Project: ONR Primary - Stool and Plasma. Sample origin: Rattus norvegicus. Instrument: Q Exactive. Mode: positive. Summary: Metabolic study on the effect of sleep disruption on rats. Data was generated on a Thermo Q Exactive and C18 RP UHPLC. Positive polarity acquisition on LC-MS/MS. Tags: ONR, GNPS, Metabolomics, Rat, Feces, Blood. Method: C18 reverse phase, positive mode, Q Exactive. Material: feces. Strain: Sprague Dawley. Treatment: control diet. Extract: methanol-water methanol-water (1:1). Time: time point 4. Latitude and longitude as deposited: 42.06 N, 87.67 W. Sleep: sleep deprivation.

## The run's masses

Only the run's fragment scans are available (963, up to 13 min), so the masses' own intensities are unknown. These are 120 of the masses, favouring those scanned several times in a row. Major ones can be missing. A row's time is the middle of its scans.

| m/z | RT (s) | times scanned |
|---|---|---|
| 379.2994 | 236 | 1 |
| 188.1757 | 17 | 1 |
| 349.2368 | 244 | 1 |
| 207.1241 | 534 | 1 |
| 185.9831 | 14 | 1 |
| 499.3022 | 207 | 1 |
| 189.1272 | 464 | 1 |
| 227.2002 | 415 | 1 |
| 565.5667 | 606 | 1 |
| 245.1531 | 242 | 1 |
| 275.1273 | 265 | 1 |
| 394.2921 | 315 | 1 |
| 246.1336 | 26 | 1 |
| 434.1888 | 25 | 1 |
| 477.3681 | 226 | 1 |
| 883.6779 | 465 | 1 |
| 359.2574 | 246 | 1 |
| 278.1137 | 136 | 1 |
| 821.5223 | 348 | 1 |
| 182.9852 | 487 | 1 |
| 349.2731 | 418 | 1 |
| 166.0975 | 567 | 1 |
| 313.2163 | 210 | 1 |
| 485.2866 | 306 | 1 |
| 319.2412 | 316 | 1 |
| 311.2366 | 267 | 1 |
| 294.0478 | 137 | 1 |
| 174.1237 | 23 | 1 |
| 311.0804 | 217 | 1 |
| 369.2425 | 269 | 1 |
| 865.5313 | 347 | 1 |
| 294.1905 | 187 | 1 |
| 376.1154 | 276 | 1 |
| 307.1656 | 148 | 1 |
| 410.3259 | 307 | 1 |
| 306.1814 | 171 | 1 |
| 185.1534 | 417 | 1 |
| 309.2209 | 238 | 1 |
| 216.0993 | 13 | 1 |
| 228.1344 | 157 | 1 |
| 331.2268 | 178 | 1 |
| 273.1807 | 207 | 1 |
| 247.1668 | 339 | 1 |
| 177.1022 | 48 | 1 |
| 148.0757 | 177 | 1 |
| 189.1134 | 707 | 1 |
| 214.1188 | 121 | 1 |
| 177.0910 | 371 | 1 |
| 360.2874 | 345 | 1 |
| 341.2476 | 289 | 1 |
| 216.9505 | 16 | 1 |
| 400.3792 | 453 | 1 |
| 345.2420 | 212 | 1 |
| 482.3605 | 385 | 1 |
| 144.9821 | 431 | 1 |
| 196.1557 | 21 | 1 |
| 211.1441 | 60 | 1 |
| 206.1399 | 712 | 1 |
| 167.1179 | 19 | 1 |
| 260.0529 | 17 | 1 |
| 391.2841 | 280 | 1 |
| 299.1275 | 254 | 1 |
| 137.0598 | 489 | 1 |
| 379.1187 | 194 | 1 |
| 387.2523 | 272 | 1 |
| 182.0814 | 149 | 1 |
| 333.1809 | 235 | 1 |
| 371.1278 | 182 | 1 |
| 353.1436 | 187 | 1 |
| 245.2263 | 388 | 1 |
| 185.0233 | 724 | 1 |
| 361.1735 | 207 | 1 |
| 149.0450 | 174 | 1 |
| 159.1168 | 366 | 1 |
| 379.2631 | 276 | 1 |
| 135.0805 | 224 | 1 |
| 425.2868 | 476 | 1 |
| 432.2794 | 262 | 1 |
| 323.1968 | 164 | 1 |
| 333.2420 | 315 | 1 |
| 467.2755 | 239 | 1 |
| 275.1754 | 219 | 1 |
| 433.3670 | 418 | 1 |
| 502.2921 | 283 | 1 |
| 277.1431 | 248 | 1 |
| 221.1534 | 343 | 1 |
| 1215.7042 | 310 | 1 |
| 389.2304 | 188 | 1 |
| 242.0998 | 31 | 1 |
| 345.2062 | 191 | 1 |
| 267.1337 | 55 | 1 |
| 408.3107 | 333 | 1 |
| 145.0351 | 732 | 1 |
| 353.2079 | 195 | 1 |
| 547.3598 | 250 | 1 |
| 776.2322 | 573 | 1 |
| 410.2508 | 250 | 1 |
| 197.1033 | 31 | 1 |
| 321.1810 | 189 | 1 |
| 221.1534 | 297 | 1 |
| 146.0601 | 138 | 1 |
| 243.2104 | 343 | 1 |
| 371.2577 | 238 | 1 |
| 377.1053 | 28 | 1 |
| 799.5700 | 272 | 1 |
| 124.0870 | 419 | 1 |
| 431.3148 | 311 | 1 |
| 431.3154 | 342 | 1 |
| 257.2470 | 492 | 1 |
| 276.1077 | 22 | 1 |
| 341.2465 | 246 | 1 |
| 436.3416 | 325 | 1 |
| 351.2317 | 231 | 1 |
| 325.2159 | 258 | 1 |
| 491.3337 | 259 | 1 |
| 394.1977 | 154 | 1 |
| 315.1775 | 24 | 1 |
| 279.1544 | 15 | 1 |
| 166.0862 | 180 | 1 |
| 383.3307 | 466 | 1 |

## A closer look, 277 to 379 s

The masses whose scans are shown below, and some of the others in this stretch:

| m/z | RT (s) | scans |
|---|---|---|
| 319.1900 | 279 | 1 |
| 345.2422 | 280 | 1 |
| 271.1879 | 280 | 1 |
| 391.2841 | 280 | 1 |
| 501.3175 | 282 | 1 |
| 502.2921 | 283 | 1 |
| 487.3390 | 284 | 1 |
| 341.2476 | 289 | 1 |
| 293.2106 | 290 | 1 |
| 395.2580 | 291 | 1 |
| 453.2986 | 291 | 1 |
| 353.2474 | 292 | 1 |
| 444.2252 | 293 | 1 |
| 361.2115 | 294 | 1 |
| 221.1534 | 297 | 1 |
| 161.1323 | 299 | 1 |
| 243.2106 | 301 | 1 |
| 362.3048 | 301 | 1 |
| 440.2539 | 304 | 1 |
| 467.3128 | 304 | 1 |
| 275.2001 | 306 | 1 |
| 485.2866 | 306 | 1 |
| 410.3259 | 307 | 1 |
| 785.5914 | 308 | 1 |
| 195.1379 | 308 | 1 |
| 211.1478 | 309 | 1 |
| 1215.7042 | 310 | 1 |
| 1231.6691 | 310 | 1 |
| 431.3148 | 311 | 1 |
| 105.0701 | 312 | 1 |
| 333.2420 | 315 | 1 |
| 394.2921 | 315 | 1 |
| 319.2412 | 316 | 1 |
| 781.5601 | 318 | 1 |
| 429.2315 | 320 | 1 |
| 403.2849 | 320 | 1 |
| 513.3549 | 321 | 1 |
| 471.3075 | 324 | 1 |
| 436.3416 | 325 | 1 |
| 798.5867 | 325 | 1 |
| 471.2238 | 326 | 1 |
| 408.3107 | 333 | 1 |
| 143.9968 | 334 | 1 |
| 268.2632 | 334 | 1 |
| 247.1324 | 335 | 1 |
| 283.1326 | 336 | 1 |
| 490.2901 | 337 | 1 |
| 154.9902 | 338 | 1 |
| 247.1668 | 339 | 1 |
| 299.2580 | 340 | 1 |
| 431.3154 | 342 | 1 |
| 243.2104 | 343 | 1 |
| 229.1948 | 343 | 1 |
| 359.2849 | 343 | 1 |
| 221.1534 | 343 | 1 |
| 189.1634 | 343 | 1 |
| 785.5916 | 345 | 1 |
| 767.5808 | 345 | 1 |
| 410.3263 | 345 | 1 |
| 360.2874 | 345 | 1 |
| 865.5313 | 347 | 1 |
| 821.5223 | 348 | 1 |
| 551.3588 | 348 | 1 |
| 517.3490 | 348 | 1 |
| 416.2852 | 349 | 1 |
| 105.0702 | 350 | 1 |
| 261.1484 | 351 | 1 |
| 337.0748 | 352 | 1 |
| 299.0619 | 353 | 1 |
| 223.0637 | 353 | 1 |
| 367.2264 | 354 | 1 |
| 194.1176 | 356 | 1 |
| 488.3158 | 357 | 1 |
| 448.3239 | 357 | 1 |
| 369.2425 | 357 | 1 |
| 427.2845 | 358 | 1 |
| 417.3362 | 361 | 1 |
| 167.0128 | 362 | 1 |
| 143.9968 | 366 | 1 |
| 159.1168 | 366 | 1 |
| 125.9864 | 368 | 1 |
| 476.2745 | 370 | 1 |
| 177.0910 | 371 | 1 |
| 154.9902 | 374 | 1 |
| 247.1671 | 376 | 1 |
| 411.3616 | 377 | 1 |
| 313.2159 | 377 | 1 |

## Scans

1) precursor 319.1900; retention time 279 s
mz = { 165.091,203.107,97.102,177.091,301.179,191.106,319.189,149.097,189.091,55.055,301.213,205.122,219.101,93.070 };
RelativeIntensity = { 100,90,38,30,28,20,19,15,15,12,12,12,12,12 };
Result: Peaks explained: 203.107 C13H15O2+, 165.091 C10H13O2+, 97.102 C7H13+. Composition C19H27O4+; not identified further.

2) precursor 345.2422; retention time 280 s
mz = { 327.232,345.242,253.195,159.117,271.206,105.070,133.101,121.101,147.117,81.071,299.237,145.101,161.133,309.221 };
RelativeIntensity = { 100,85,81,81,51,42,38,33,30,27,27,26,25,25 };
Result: Fragments: 327.232 C22H31O2+, 159.117 C12H15+, 105.070 C8H9+. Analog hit: Deoxycholic acid | CC(CCC(=O)O)C1CCC2C3CCC4CC(O)CCC4(C)C3CC(O)C12C | [M+H-H2O]+ | delta -30.0470 | -C2H6. 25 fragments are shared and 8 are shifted. Ion formula C22H33O3+. The formula is firmer than the structure.

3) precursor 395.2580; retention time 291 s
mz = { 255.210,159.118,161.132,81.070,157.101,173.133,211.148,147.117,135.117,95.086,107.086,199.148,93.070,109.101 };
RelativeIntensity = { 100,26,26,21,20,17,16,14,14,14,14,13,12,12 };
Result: Composition C26H35O3+; not identified further. This ion alone may not settle the call.

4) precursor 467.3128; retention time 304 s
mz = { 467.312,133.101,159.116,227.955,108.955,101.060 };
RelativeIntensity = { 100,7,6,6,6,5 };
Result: Best ion formula, uncertain: C28H44NaO4+. This ion alone may not settle the call.

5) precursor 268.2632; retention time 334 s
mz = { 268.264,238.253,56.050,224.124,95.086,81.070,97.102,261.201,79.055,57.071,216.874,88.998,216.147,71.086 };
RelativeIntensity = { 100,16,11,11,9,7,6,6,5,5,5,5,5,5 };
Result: Neutral losses: CH2O to 238.253. Fragments: 238.253 C16H32N+, 95.086 C7H11+, 81.070 C6H9+, 56.050 C3H6N+. C17H34NO+; most likely C17H33NO as [M+H]+. No structure assigned.

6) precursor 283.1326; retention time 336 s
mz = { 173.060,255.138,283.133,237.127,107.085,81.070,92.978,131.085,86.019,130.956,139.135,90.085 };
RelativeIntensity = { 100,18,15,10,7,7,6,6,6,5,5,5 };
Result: Fragments: 255.138 C17H19O2+, 237.127 C17H17O+, 173.060 C11H9O2+. Composition C18H19O3+; not identified further.

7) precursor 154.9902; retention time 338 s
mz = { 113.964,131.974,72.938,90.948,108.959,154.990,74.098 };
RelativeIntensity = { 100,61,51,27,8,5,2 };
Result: Reads as inorganic or metal-containing ion.

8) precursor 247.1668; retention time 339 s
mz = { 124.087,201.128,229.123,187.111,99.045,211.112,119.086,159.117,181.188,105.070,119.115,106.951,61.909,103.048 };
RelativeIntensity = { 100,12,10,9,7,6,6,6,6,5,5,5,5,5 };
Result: Composition C12H19N6+; not identified further. This scan alone may not settle the call.

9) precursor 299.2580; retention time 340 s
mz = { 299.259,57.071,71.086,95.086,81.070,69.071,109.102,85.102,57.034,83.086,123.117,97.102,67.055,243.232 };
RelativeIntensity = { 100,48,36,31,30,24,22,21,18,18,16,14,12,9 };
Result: Assigned ions: 109.102 C8H13+, 95.086 C7H11+, 81.070 C6H9+, 71.086 C5H11+, 69.071 C5H9+, 57.071 C4H9+. Tentatively the lipid MG 15:0 (C18H36O4, [M+H-H2O]+).

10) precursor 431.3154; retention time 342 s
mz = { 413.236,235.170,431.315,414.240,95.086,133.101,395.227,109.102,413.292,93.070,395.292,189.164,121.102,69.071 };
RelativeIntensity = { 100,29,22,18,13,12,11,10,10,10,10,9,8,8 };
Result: Composition C27H43O4+; not identified further. This scan alone may not settle the call.

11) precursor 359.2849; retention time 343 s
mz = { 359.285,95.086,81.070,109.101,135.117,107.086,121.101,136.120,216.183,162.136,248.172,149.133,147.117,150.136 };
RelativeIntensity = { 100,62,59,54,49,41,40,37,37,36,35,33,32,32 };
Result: Fragments with one fitting formula: 135.117 C10H15+, 109.101 C8H13+, 107.086 C8H11+, 95.086 C7H11+, 81.070 C6H9+. No formula scored well. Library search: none.

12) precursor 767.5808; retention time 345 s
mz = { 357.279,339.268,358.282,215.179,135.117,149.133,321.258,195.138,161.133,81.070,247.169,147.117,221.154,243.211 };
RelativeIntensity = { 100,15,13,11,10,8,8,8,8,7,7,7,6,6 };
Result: Assigned ions: 357.279 C24H37O2+, 339.268 C24H35O+, 215.179 C16H23+. Tentatively CC(CCC(=O)OC1CCC2(C)C(CCC3C2CC(O)C2(C)C(C(C)CCC(=O)O)CCC32)C1)C1CCC2C3CCC4CC(O)CCC4(C)C3CC(O)C12C or a related isomer (C48H78O7, [M+H]+). Likely class: Steroids and steroid derivatives.

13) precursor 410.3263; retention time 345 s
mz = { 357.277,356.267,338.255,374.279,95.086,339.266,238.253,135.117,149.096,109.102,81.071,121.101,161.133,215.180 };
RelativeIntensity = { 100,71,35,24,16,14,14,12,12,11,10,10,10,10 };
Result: Fragment formulas: 238.253 C16H32N+, 149.096 C10H13O+, 135.117 C10H15+, 109.102 C8H13+, 95.086 C7H11+, 81.071 C6H9+. Composition C24H44NO4+; not identified further.

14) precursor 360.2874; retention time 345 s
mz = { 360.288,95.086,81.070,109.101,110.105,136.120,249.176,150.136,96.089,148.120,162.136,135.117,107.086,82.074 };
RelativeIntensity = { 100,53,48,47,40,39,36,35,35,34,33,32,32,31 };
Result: Fragments with one fitting formula: 135.117 C10H15+, 109.101 C8H13+, 107.086 C8H11+, 95.086 C7H11+, 81.070 C6H9+. No formula scored well. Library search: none.

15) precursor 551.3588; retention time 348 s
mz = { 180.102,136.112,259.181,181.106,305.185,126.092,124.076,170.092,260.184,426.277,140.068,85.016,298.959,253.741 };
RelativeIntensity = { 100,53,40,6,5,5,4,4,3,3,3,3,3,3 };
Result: Fragments with one fitting formula: 136.112 C9H14N+. Formula candidates: C32H47N4O4+ 0.09. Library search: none.

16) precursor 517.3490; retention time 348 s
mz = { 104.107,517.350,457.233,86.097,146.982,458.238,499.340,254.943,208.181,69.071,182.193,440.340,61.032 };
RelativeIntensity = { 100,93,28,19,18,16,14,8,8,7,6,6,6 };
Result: Neutral losses: H2O to 499.340. Fragments with one fitting formula: 104.107 C5H14NO+, 86.097 C5H12N+. No formula scored well. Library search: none.

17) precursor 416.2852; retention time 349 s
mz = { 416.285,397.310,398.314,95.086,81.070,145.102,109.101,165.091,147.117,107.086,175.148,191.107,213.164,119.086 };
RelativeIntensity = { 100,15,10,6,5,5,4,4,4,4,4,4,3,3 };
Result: Composition C24H40NaO4+; not identified further. Likely class: Steroids and steroid derivatives. What was isolated is the M+1 isotope of that ion.

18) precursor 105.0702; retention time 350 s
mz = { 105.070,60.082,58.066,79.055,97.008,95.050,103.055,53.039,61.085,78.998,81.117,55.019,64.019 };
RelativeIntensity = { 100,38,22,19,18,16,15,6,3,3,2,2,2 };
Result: Composition C8H9+; not identified further. This scan alone may not settle the call.

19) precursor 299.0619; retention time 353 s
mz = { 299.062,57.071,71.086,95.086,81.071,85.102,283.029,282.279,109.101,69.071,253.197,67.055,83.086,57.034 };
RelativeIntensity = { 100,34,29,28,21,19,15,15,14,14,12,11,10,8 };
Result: Reads as metal adduct ion. This scan alone may not settle the call.

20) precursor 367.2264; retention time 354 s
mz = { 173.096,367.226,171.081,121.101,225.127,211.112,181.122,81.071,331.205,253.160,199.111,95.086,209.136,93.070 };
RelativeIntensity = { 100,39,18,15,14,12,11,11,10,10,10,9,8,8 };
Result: Peaks explained: 173.096 C12H13O+, 171.081 C12H11O+, 121.101 C9H13+. Composition C24H31O3+; not identified further. Likely class: Steroids and steroid derivatives.

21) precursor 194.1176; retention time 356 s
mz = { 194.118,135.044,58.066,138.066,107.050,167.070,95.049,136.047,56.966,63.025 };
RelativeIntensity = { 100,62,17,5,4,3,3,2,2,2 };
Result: Neutral losses: C3H9N to 135.044. Peaks explained: 135.044 C8H7O2+, 107.050 C7H7O+, 95.049 C6H7O+, 58.066 C3H8N+. Tentatively (4-carboxyphenyl)methyl-trimethylazanium, C[N+](C)(C)Cc1ccc(C(=O)O)cc1 (C11H16NO2, [M]+).
Ranked candidates for C11H16NO2 [M]+: (4-carboxyphenyl)methyl-trimethylazanium, C[N+](C)(C)Cc1ccc(C(=O)O)cc1 (0.57); (3-carboxyphenyl)methyl-trimethylazanium, C[N+](C)(C)Cc1cccc(C(=O)O)c1 (0.06); not listed (0.37)

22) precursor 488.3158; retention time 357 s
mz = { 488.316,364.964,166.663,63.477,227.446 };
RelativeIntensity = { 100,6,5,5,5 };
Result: Composition C27H47NNaO3S+; not identified further. This ion alone may not settle the call.

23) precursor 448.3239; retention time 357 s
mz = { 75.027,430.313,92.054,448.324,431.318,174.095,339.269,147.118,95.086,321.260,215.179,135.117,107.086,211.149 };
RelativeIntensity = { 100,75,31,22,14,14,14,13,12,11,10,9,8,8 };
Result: Assigned product ions: 430.313 C27H44NOS+, 339.269 C24H35O+, 174.095 C8H16NOS+, 147.118 C11H15+, 92.054 C3H10NS+, 75.027 C3H7S+. Best ion formula, uncertain: C27H46NO2S+.

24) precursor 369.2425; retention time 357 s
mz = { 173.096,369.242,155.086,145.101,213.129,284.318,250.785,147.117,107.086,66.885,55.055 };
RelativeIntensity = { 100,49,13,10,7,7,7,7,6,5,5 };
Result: Assigned ions: 173.096 C12H13O+, 155.086 C12H11+, 145.101 C11H13+. Best ion formula, uncertain: C24H33O3+.

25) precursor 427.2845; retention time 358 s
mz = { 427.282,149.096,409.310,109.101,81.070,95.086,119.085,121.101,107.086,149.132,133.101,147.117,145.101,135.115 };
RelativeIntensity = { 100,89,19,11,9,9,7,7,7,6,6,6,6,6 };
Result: Fragments with one fitting formula: 149.096 C10H13O+, 119.085 C9H11+, 109.101 C8H13+, 95.086 C7H11+, 81.070 C6H9+. Formula candidates: C27H39O4+ 0.69. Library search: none. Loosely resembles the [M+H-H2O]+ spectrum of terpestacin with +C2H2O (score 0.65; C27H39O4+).

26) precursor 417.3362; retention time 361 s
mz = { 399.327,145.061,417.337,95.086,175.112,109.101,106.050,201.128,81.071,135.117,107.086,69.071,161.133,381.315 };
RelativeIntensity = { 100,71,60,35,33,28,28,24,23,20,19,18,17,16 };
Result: Neutral losses: H2O to 399.327, 2 H2O to 381.315. Assigned product ions: 399.327 C27H43O2+, 175.112 C12H15O+, 95.086 C7H11+. C27H45O3+; most likely C27H44O3 as [M+H]+. No structure assigned. Likely class: Steroids and steroid derivatives.
Ranked candidates for C27H44O3 [M+H]+: 3beta,26-dihydroxycholest-5-en-7-one, CC(CO)CCCC(C)C1CCC2C3C(=O)C=C4CC(O)CCC4(C)C3CCC12C (0.14); 7-keto-25-hydroxycholesterol, CC(CCCC(C)(C)O)C1CCC2C3C(=O)C=C4CC(O)CCC4(C)C3CCC12C (0.04); CC(CCC(C)(C)O)C1CCC2C3C(=O)C=C4CC(C)(O)CCC4(C)C3CCC12C (0.03); not listed (0.79)

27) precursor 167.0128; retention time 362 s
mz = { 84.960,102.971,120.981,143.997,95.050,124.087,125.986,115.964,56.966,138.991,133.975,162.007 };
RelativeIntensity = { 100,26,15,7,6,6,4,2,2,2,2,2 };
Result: Reads as inorganic or metal-containing ion.

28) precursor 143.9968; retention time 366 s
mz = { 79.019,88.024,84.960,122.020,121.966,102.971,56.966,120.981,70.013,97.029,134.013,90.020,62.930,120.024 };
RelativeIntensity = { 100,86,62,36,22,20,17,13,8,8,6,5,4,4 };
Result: Fragments with one fitting formula: 97.029 C5H5O2+, 79.019 C5H3O+. No formula scored well. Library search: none.

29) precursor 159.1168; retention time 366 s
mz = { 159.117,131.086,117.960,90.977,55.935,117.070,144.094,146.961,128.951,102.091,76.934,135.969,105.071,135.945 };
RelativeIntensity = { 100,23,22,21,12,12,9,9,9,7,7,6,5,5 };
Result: Neutral losses: C2H4 to 131.086, C3H6 to 117.070. Fragments with one fitting formula: 131.086 C10H11+, 117.070 C9H9+. No formula scored well. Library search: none.

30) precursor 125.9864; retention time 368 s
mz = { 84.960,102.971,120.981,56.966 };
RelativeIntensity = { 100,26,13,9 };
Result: Reads as calcium adduct ion (CaC3H4NO2+).

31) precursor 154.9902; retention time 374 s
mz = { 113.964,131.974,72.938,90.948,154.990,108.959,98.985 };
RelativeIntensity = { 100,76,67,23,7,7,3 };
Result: Reads as inorganic or metal-containing ion.

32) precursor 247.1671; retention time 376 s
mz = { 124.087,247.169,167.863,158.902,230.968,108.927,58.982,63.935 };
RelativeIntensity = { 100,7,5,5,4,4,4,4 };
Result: Best ion formula, uncertain: C12H19N6+. This scan alone may not settle the call.

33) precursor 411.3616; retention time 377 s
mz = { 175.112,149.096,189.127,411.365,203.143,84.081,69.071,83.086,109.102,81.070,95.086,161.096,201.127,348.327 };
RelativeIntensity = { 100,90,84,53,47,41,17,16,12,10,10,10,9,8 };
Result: Fragments with one fitting formula: 149.096 C10H13O+, 109.102 C8H13+, 84.081 C5H10N+, 83.086 C6H11+, 81.070 C6H9+. No formula scored well. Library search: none.

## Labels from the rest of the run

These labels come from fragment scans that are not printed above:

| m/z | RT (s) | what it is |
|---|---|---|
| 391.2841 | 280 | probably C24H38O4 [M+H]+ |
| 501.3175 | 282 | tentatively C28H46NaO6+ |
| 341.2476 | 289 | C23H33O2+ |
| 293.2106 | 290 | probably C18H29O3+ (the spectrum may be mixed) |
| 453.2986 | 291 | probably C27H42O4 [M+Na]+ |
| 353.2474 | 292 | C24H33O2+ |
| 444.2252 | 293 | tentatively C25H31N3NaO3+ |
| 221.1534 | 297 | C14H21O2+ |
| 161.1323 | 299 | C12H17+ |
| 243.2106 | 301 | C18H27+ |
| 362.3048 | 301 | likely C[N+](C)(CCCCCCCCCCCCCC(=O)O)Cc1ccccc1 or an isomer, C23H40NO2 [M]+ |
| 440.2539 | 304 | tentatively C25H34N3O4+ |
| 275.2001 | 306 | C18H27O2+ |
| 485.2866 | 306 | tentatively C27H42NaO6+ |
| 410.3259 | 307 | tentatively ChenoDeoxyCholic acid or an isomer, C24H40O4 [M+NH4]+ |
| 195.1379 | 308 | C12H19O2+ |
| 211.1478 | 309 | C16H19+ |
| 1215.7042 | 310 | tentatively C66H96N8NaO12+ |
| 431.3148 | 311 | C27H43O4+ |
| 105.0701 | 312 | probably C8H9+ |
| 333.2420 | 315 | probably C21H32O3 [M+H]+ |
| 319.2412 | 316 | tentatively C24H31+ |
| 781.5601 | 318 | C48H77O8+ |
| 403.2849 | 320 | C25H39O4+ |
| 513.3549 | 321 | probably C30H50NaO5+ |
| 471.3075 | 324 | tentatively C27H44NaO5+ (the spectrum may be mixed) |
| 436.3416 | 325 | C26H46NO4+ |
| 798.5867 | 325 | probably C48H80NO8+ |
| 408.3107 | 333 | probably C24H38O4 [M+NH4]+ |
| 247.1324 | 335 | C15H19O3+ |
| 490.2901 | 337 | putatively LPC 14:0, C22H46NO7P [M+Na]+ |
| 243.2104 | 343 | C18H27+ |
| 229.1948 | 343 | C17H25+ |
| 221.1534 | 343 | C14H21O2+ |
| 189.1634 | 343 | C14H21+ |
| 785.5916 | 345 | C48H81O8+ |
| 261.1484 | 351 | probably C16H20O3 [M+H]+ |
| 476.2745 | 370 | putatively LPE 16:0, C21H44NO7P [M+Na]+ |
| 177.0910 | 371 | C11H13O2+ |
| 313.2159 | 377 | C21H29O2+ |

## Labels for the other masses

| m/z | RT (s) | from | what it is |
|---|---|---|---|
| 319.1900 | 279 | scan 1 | C19H27O4+ |
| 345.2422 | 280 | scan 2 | C22H33O3+ |
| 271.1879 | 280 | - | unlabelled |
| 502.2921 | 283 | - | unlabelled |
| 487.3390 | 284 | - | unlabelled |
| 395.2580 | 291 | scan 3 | probably C26H35O3+ |
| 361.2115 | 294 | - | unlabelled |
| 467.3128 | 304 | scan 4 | tentatively C28H44NaO4+ |
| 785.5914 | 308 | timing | probably [2M+H]+ of the molecule that gives 410.3259 (tentatively ChenoDeoxyCholic acid or an isomer) |
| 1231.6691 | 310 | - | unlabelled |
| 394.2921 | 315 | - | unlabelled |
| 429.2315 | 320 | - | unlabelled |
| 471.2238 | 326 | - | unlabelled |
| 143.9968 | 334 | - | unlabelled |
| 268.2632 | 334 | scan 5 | probably C17H33NO [M+H]+ |
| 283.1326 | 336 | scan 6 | C18H19O3+ |
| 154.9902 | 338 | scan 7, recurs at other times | probably an inorganic or metal-containing ion (perhaps background, or a peak's tail) |
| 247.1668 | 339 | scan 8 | probably C12H19N6+ |
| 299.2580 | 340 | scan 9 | tentatively MG 15:0, C18H36O4 [M+H-H2O]+ |
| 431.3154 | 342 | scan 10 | probably C27H43O4+ |
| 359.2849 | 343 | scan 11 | unlabelled |
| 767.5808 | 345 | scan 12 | tentatively CC(CCC(=O)OC1CCC2(C)C(CCC3C2CC(O)C2(C)C(C(C)CCC(=O)O)CCC32)C1)C1CCC2C3CCC4CC(O)CCC4(C)C3CC(O)C12C or an isomer, C48H78O7 [M+H]+ |
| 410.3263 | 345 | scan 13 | probably C24H44NO4+ |
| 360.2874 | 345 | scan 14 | unlabelled |
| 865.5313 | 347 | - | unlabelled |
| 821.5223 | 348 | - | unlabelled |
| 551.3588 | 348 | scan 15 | unlabelled |
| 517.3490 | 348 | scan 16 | unlabelled |
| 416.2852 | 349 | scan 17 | perhaps an isotope peak of C24H40NaO4+ |
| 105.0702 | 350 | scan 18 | probably C8H9+ |
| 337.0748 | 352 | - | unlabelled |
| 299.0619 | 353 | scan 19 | probably a metal adduct ion |
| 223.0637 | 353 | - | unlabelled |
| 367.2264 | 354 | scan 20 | C24H31O3+ |
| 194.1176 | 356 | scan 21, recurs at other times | tentatively (4-carboxyphenyl)methyl-trimethylazanium, C11H16NO2 [M]+, usually a lab contaminant (perhaps background, or a peak's tail) |
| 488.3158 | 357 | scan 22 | probably C27H47NNaO3S+ |
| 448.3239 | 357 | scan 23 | tentatively C27H46NO2S+ |
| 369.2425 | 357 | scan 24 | tentatively C24H33O3+ |
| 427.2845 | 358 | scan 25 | unlabelled |
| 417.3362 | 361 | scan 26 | probably C27H44O3 [M+H]+ |
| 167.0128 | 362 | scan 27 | probably an inorganic or metal-containing ion |
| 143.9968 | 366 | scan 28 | unlabelled |
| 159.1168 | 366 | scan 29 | unlabelled |
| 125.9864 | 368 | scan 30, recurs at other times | probably a calcium adduct ion (perhaps background, or a peak's tail) |
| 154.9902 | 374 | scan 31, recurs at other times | probably an inorganic or metal-containing ion (perhaps background, or a peak's tail) |
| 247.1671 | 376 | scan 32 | tentatively C12H19N6+ |
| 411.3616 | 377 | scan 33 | unlabelled |

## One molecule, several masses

- At 307 s, 2 masses probably come from one molecule, tentatively ChenoDeoxyCholic acid or an isomer (C24H40O4): 410.3259 [M+NH4]+ and 785.5914 [2M+H]+.